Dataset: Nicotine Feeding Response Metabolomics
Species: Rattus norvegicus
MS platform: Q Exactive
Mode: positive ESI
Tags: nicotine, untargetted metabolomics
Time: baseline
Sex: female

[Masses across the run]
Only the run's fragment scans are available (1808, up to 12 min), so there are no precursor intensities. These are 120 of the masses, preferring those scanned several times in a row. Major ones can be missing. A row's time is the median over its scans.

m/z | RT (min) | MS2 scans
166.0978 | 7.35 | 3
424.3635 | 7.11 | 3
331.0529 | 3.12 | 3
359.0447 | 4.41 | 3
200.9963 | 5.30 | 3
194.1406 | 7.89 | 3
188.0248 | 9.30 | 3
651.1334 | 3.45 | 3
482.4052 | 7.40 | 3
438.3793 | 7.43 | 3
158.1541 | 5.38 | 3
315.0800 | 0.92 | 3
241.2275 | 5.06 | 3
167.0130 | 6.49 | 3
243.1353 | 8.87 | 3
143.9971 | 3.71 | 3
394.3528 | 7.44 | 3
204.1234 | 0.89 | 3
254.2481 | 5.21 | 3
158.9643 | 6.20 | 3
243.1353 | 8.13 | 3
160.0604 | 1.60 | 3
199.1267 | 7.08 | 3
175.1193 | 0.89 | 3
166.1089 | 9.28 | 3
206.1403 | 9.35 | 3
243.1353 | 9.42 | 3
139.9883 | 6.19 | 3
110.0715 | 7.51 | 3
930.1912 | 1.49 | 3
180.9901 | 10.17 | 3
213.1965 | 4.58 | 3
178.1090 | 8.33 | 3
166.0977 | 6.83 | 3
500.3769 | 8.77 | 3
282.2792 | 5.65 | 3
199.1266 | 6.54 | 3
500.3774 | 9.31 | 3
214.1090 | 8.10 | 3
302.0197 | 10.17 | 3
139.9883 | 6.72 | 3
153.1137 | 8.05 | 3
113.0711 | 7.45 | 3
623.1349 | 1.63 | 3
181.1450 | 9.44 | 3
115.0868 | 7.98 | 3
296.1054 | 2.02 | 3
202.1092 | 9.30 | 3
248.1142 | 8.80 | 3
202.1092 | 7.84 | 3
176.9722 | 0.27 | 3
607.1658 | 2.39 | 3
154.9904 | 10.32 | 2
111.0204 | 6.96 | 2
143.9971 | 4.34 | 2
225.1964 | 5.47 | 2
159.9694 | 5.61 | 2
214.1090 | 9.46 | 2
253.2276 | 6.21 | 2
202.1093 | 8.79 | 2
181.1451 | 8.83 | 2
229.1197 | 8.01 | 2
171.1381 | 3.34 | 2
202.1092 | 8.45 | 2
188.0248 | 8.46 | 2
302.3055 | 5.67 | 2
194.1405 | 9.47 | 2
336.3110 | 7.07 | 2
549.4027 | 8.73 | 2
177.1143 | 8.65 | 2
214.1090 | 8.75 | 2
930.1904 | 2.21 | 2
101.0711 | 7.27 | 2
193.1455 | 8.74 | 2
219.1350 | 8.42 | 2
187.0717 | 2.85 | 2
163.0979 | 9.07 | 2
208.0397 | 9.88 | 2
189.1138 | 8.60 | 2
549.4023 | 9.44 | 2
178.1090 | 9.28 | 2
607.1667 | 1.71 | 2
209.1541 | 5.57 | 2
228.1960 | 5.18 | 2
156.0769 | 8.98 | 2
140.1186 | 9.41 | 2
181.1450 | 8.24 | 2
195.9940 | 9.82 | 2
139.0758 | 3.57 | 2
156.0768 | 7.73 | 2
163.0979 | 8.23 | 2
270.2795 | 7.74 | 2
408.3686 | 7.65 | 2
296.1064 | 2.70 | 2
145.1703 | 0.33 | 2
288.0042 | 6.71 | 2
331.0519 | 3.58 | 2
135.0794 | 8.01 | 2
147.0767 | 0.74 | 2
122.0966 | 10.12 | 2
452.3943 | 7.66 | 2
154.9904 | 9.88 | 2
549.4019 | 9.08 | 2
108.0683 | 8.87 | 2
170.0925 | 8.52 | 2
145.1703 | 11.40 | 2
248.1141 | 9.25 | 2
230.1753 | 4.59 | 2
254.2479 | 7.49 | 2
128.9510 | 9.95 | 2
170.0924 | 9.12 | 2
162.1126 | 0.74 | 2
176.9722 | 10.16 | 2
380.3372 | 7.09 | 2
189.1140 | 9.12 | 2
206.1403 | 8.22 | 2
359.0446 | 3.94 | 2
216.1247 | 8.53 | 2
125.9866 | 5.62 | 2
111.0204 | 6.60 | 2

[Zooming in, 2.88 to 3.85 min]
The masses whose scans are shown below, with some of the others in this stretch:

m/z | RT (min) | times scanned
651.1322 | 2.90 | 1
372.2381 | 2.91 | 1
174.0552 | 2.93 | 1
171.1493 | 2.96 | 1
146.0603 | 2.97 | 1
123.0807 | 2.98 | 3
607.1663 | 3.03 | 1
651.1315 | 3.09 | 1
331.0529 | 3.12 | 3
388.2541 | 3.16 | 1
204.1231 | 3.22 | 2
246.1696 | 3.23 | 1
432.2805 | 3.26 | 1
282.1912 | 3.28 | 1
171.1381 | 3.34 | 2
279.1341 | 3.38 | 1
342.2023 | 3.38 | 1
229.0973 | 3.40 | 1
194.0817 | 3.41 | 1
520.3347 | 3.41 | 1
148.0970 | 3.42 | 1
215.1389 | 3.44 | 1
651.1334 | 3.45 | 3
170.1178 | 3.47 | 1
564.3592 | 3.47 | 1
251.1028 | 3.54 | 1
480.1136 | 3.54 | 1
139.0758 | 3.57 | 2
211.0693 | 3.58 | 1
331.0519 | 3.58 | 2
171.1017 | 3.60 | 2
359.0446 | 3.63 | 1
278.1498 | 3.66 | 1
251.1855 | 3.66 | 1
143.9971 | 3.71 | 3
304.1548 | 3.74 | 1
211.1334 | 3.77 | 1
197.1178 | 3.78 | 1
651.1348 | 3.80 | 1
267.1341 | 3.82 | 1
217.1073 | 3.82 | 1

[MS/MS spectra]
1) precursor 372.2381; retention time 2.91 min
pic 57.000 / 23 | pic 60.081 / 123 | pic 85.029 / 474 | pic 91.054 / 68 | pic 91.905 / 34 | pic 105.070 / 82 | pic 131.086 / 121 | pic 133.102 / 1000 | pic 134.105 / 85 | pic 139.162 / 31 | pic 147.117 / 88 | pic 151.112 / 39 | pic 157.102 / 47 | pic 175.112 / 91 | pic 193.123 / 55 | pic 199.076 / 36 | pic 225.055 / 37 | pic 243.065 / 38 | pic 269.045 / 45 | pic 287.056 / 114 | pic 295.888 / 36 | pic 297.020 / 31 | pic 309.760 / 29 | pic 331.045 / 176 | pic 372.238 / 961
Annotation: acylcarnitine; CAR 12:2;O2; C19H33NO6; [M+H]+.
Peak formulas, by exact mass: 372.238 precursor; 193.123 C12H17O2+; 175.112 C12H15O+; 157.102 C12H13+; 147.117 C11H15+; 133.102 C10H13+; 131.086 C10H11+; 105.070 C8H9+; 91.054 C7H7+; 85.029 C4H5O2+; 60.081 C3H10N+

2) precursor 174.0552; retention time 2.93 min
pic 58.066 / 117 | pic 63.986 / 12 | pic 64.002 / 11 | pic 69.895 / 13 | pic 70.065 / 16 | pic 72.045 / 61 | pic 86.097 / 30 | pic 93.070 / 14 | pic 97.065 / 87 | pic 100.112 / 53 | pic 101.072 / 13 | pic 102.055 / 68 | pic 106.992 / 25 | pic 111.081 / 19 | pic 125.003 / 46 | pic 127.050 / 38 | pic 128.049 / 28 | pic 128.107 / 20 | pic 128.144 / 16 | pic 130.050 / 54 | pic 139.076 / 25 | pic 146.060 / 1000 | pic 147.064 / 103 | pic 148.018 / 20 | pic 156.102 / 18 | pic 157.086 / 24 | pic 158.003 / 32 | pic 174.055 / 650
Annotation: Likely formula C10H7NO2 ([M+H]+, ion C10H8NO2+).
Structure candidates for C10H7NO2 [M+H]+, most likely first: 0.42 2-quinolinecarboxylic acid, O=C(O)c1ccc2ccccc2n1; 0.58 something else
Peak formulas, by exact mass: 174.055 precursor; 146.060 C9H8NO+

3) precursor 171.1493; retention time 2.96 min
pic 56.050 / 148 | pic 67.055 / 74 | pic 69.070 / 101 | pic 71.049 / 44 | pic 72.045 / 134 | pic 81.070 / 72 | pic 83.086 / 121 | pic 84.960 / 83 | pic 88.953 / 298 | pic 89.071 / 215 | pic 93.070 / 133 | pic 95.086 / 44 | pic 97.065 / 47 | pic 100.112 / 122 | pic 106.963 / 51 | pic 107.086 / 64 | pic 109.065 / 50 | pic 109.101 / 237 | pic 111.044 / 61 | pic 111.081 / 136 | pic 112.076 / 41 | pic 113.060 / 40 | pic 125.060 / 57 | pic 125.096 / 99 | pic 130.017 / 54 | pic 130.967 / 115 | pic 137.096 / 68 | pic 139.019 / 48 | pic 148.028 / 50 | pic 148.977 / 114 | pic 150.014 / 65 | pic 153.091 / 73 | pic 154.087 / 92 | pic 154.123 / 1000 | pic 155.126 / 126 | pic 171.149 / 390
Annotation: Ion formula probably C9H19N2O+.
Peak formulas, by exact mass: 171.149 precursor; 154.123 C9H16NO+; 125.096 C8H13O+; 112.076 C6H10NO+; 111.081 C7H11O+; 109.101 C8H13+; 107.086 C8H11+; 100.112 C6H14N+; 97.065 C6H9O+; 95.086 C7H11+; 93.070 C7H9+; 89.071 C3H9N2O+; 83.086 C6H11+; 81.070 C6H9+; 72.045 C3H6NO+; 71.049 C4H7O+; 69.070 C5H9+; 67.055 C5H7+; 56.050 C3H6N+

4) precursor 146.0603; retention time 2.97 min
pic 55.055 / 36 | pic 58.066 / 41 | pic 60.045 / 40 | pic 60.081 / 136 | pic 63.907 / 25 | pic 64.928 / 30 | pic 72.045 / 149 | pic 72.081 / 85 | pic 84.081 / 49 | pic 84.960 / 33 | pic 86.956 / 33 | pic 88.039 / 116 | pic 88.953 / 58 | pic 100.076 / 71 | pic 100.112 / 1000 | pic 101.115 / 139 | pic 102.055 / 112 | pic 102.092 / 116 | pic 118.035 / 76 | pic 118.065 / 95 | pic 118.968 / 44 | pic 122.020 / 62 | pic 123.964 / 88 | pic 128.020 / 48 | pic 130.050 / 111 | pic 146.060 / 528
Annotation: Composition C9H8NO+; not identified further. May be an in-source fragment. Some main peaks are unassigned, so the spectrum may be mixed.

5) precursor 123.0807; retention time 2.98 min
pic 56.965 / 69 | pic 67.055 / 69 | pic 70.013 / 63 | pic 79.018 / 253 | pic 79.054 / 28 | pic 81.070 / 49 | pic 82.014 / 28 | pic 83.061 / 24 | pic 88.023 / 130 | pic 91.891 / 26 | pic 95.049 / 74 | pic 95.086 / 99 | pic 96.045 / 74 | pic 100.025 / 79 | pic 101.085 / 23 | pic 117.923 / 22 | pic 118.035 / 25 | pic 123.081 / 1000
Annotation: Likely formula C8H10O ([M+H]+, ion C8H11O+).
Peak formulas, by exact mass: 123.081 precursor; 95.086 C7H11+; 95.049 C6H7O+; 81.070 C6H9+; 79.054 C6H7+; 79.018 C5H3O+; 67.055 C5H7+

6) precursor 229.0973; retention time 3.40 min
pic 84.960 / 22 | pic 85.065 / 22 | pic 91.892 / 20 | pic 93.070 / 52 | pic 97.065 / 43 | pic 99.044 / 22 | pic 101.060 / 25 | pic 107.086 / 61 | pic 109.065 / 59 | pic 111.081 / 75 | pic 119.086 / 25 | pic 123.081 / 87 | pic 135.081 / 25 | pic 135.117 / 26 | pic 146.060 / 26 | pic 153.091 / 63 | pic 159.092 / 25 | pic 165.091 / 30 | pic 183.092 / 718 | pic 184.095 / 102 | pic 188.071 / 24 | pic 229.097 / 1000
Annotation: Likely formula C13H12N2O2 ([M+H]+, ion C13H13N2O2+).
Structure candidates for C13H12N2O2 [M+H]+, most likely first: 0.34 CC1=NC(C(=O)O)Cc2c1[nH]c1ccccc21; 0.17 1,4,5,10-tetrahydrophenazine-1-carboxylic acid, O=C(O)C1C=CCC2=C1Nc1ccccc1N2; 0.06 CC1=NCC(C(=O)O)c2c1[nH]c1ccccc21; 0.43 something else
Peak formulas, by exact mass: 229.097 precursor; 183.092 C12H11N2+; 109.065 C7H9O+; 97.065 C6H9O+; 93.070 C7H9+

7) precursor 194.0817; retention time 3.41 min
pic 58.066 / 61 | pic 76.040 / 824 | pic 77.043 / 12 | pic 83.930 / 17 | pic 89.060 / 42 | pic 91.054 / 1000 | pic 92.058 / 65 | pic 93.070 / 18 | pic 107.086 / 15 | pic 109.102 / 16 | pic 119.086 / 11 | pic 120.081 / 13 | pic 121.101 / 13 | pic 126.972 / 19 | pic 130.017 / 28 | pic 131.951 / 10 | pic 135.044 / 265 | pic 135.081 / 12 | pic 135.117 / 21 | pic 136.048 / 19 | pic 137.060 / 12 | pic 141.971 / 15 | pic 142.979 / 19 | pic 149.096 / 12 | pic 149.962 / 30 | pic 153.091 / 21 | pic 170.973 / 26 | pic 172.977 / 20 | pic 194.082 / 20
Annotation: Phenylacetylglycine, O=C(O)CNC(=O)Cc1ccccc1; C10H11NO3, [M+H]+. No standard was run. Likely class: Carboxylic acids and derivatives.
Structure candidates for C10H11NO3 [M+H]+, most likely first: 0.92 Phenylacetylglycine, O=C(O)CNC(=O)Cc1ccccc1; 0.08 something else
Peak formulas, by exact mass: 194.082 precursor; 135.044 C8H7O2+; 91.054 C7H7+ benzyl/tropylium; 89.060 C4H9O2+; 76.040 C2H6NO2+; 58.066 C3H8N+

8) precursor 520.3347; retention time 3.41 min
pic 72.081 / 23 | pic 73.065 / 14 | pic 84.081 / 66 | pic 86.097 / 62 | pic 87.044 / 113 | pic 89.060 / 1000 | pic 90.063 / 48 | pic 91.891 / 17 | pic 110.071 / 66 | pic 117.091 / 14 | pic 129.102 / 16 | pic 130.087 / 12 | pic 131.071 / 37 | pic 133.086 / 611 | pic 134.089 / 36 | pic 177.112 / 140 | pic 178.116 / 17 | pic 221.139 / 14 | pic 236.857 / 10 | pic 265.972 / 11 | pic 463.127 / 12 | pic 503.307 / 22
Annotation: Composition C22H50NO12+; not identified further. Likely class: Organooxygen compounds.
Peak formulas, by exact mass: 177.112 C8H17O4+; 133.086 C6H13O3+; 89.060 C4H9O2+; 87.044 C4H7O2+

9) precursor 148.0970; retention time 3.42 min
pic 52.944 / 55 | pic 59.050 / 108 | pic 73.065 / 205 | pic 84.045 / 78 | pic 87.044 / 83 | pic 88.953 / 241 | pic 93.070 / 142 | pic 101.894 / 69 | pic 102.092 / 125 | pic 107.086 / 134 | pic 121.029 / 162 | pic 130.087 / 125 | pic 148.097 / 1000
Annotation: Composition C6H14NO3+; not identified further.

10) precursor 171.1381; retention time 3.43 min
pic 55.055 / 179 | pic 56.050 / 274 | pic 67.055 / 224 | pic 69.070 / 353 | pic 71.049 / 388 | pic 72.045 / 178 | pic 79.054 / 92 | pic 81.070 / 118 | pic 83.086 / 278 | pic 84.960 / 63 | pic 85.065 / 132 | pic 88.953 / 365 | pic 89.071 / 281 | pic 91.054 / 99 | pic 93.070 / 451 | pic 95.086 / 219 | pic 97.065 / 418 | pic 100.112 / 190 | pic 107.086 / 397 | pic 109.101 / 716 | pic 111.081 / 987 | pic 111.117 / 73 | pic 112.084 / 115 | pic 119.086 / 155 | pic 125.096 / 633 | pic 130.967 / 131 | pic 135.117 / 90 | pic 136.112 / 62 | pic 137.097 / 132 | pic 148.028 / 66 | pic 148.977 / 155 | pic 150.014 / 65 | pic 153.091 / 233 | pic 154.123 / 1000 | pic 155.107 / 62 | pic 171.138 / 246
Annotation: Likely formula C10H18O2 ([M+H]+, ion C10H19O2+).
Peak formulas, by exact mass: 171.138 precursor; 155.107 C9H15O2+; 137.097 C9H13O+; 135.117 C10H15+; 125.096 C8H13O+; 119.086 C9H11+; 111.117 C8H15+; 111.081 C7H11O+; 109.101 C8H13+; 107.086 C8H11+; 97.065 C6H9O+; 95.086 C7H11+; 93.070 C7H9+; 91.054 C7H7+; 85.065 C5H9O+; 83.086 C6H11+; 81.070 C6H9+; 79.054 C6H7+; 71.049 C4H7O+; 69.070 C5H9+; 67.055 C5H7+; 55.055 C4H7+

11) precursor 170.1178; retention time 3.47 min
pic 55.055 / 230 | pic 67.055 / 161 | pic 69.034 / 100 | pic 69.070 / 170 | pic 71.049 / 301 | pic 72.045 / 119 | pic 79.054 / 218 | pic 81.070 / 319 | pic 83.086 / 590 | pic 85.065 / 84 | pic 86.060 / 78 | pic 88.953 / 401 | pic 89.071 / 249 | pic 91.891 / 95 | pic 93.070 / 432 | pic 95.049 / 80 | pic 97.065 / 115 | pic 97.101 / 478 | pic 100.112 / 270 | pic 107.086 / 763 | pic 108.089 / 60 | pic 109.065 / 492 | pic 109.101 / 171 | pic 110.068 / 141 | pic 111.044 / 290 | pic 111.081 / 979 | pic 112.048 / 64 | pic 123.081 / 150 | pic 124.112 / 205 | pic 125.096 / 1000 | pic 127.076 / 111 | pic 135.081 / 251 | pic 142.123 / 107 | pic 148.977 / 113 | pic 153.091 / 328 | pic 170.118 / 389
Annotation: Composition C9H16NO2+; not identified further.
Peak formulas, by exact mass: 170.118 precursor; 153.091 C9H13O2+; 142.123 C8H16NO+; 135.081 C9H11O+; 127.076 C7H11O2+; 125.096 C8H13O+; 124.112 C8H14N+; 123.081 C8H11O+; 111.081 C7H11O+; 111.044 C6H7O2+; 109.101 C8H13+; 109.065 C7H9O+; 107.086 C8H11+; 100.112 C6H14N+; 97.101 C7H13+; 97.065 C6H9O+; 95.049 C6H7O+; 93.070 C7H9+; 86.060 C4H8NO+; 85.065 C5H9O+; 83.086 C6H11+; 81.070 C6H9+; 79.054 C6H7+; 72.045 C3H6NO+; 71.049 C4H7O+; 69.070 C5H9+; 69.034 C4H5O+; 67.055 C5H7+; 55.055 C4H7+

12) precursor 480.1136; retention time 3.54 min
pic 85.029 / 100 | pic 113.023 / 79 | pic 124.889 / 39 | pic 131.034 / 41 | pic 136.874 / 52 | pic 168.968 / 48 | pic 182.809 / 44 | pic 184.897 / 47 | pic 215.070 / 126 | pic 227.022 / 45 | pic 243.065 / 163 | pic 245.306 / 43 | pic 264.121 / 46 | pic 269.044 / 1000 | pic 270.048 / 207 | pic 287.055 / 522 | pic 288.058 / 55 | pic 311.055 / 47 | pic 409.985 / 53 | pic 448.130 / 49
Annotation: Likely formula C21H18O12 ([M+NH4]+, ion C21H22NO12+).
Peak formulas, by exact mass: 311.055 C17H11O6+; 287.055 C15H11O6+; 269.044 C15H9O5+; 243.065 C14H11O4+; 215.070 C13H11O3+; 131.034 C5H7O4+; 113.023 C5H5O3+; 85.029 C4H5O2+

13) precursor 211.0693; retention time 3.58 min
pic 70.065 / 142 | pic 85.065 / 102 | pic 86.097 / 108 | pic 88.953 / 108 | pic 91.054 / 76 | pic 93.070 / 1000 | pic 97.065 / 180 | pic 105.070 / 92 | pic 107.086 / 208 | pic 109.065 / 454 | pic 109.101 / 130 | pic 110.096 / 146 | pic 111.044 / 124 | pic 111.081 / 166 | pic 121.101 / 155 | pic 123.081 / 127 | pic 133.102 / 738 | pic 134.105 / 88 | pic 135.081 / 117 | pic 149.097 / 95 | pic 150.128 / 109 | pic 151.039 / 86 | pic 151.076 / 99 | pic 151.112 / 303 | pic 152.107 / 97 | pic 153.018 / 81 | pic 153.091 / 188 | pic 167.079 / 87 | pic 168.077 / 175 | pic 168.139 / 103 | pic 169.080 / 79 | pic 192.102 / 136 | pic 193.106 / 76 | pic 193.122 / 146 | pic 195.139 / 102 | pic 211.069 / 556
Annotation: Ion formula probably C7H12N2NaO4+. This ion alone may not settle the call.

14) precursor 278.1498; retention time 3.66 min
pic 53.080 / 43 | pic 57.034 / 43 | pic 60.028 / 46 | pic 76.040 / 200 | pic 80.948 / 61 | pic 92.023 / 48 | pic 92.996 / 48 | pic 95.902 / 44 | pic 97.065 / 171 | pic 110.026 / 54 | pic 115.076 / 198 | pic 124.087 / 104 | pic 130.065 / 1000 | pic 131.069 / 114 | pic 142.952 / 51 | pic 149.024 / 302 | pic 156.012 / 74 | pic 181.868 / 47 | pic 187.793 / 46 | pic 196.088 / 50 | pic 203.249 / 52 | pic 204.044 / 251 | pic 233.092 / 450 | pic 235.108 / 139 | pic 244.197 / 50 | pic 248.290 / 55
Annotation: Likely formula C14H16N2O3 ([M+NH4]+, ion C14H20N3O3+).
Structure candidates for C14H16N2O3 [M+NH4]+, most likely first: 0.18 ethyl 2-[[2-(1H-indol-3-yl)acetyl]amino]acetate, CCOC(=O)CNC(=O)Cc1c[nH]c2ccccc12; 0.82 something else
Peak formulas, by exact mass: 235.108 C12H15N2O3+; 233.092 C12H13N2O3+; 196.088 C12H10N3+; 149.024 C8H5O3+; 130.065 C9H8N+; 124.087 C6H10N3+; 115.076 C6H11O2+; 97.065 C6H9O+; 76.040 C2H6NO2+; 57.034 C3H5O+

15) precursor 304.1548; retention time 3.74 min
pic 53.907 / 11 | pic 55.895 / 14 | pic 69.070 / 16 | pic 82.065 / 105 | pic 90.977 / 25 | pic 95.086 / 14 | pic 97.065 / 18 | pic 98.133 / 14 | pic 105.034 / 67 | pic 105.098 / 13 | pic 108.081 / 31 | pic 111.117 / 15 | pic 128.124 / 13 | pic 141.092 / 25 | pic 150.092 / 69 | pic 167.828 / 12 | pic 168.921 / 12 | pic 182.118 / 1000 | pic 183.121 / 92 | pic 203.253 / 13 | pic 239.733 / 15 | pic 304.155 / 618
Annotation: C17H21NO4, seen as [M+H]+. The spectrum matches Cocaine, COC(=O)C1C(OC(=O)c2ccccc2)CC2CCC1N2C (MSI level 2). Stereochemistry is not determined.
Peak formulas, by exact mass: 304.155 precursor; 182.118 C10H16NO2+; 150.092 C9H12NO+; 108.081 C7H10N+; 105.034 C7H5O+ benzoyl; 82.065 C5H8N+

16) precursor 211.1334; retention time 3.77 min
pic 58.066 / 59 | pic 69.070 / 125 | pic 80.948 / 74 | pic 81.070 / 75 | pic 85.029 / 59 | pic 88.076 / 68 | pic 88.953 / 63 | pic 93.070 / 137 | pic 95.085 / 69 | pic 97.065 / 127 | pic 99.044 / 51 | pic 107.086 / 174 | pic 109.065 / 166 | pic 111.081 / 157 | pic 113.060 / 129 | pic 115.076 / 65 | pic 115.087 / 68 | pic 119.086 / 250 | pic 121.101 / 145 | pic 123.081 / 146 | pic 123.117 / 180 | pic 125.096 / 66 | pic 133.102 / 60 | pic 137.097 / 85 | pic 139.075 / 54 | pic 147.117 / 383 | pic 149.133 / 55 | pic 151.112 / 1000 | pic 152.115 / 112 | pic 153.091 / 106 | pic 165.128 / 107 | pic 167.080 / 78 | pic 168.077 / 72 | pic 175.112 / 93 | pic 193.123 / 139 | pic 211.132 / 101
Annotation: Composition C12H19O3+; not identified further.
Peak formulas, by exact mass: 211.132 precursor; 193.123 C12H17O2+; 175.112 C12H15O+; 165.128 C11H17O+; 153.091 C9H13O2+; 151.112 C10H15O+; 149.133 C11H17+; 147.117 C11H15+; 139.075 C8H11O2+; 137.097 C9H13O+; 133.102 C10H13+; 125.096 C8H13O+; 123.117 C9H15+; 123.081 C8H11O+; 121.101 C9H13+; 119.086 C9H11+; 115.076 C6H11O2+; 113.060 C6H9O2+; 111.081 C7H11O+; 109.065 C7H9O+; 107.086 C8H11+; 99.044 C5H7O2+; 97.065 C6H9O+; 95.085 C7H11+; 93.070 C7H9+; 85.029 C4H5O2+; 81.070 C6H9+; 69.070 C5H9+

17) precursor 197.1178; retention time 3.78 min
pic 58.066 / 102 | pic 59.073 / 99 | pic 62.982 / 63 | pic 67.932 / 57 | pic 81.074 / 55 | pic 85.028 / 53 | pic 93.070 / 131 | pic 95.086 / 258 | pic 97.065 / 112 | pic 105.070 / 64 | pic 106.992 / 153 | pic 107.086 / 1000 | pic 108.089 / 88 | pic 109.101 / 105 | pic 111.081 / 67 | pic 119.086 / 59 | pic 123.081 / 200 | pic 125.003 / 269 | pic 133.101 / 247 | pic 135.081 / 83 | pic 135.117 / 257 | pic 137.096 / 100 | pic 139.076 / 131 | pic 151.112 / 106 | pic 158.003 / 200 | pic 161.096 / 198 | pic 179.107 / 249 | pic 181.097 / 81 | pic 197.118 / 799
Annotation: Composition C11H17O3+; not identified further.
Peak formulas, by exact mass: 197.118 precursor; 179.107 C11H15O2+; 161.096 C11H13O+; 151.112 C10H15O+; 139.076 C8H11O2+; 137.096 C9H13O+; 135.117 C10H15+; 135.081 C9H11O+; 133.101 C10H13+; 123.081 C8H11O+; 119.086 C9H11+; 111.081 C7H11O+; 109.101 C8H13+; 107.086 C8H11+; 105.070 C8H9+; 97.065 C6H9O+; 95.086 C7H11+; 93.070 C7H9+; 85.028 C4H5O2+

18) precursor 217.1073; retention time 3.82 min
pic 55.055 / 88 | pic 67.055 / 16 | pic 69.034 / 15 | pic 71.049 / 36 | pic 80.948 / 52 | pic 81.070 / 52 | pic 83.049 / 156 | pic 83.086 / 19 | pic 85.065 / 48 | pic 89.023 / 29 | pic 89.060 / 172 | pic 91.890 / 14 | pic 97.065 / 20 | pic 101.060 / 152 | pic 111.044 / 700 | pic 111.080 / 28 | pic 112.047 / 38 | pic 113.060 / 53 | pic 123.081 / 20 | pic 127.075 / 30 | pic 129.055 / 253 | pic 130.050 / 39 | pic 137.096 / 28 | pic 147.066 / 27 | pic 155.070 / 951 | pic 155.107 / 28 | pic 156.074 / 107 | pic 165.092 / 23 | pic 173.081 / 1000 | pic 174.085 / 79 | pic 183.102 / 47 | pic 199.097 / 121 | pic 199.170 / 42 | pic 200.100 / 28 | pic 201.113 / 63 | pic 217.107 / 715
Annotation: Composition C10H17O5+; not identified further.
Peak formulas, by exact mass: 217.107 precursor; 199.097 C10H15O4+; 173.081 C8H13O4+; 155.070 C8H11O3+; 129.055 C6H9O3+; 113.060 C6H9O2+; 111.044 C6H7O2+; 101.060 C5H9O2+; 89.060 C4H9O2+; 85.065 C5H9O+; 83.049 C5H7O+; 81.070 C6H9+; 55.055 C4H7+

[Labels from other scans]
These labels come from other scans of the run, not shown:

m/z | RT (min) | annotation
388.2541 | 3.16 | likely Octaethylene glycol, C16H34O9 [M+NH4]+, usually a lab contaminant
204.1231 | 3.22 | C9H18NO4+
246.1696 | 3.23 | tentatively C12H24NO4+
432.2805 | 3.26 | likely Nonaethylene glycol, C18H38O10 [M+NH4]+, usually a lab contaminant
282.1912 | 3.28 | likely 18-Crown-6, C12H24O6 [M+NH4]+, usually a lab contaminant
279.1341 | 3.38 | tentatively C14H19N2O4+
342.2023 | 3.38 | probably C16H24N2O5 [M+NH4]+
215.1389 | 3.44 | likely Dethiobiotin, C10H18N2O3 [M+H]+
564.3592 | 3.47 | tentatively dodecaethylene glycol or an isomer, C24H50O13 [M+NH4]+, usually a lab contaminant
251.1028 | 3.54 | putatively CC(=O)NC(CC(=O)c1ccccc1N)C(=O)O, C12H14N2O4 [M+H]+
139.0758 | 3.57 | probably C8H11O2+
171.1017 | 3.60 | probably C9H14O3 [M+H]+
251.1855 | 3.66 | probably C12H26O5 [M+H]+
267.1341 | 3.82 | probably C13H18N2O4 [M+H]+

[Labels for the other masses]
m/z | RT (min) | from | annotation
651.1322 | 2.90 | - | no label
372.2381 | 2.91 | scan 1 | CAR 12:2;O2, C19H33NO6 [M+H]+
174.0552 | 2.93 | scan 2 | probably C10H7NO2 [M+H]+
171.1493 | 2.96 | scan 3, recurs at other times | tentatively C9H19N2O+ (perhaps background, or a peak's tail)
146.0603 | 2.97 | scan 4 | probably C9H8NO+ (the spectrum may be mixed)
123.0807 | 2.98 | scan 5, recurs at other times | probably C8H10O [M+H]+ (perhaps background, or a peak's tail)
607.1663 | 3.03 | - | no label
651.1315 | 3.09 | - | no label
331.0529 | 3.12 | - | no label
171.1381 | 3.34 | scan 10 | probably C10H18O2 [M+H]+
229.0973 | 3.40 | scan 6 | probably C13H12N2O2 [M+H]+
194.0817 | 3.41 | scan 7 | Phenylacetylglycine, C10H11NO3 [M+H]+
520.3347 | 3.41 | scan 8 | C22H50NO12+
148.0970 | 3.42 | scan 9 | probably C6H14NO3+
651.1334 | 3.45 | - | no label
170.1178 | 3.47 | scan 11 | C9H16NO2+
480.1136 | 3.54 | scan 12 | probably C21H18O12 [M+NH4]+
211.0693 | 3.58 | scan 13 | tentatively C7H12N2NaO4+
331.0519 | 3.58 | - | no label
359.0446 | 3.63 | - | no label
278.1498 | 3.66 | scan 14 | probably C14H16N2O3 [M+NH4]+
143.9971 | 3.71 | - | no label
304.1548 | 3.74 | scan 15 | putatively Cocaine, C17H21NO4 [M+H]+
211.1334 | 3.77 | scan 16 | C12H19O3+
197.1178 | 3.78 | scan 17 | C11H17O3+
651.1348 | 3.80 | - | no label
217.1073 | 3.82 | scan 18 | C10H17O5+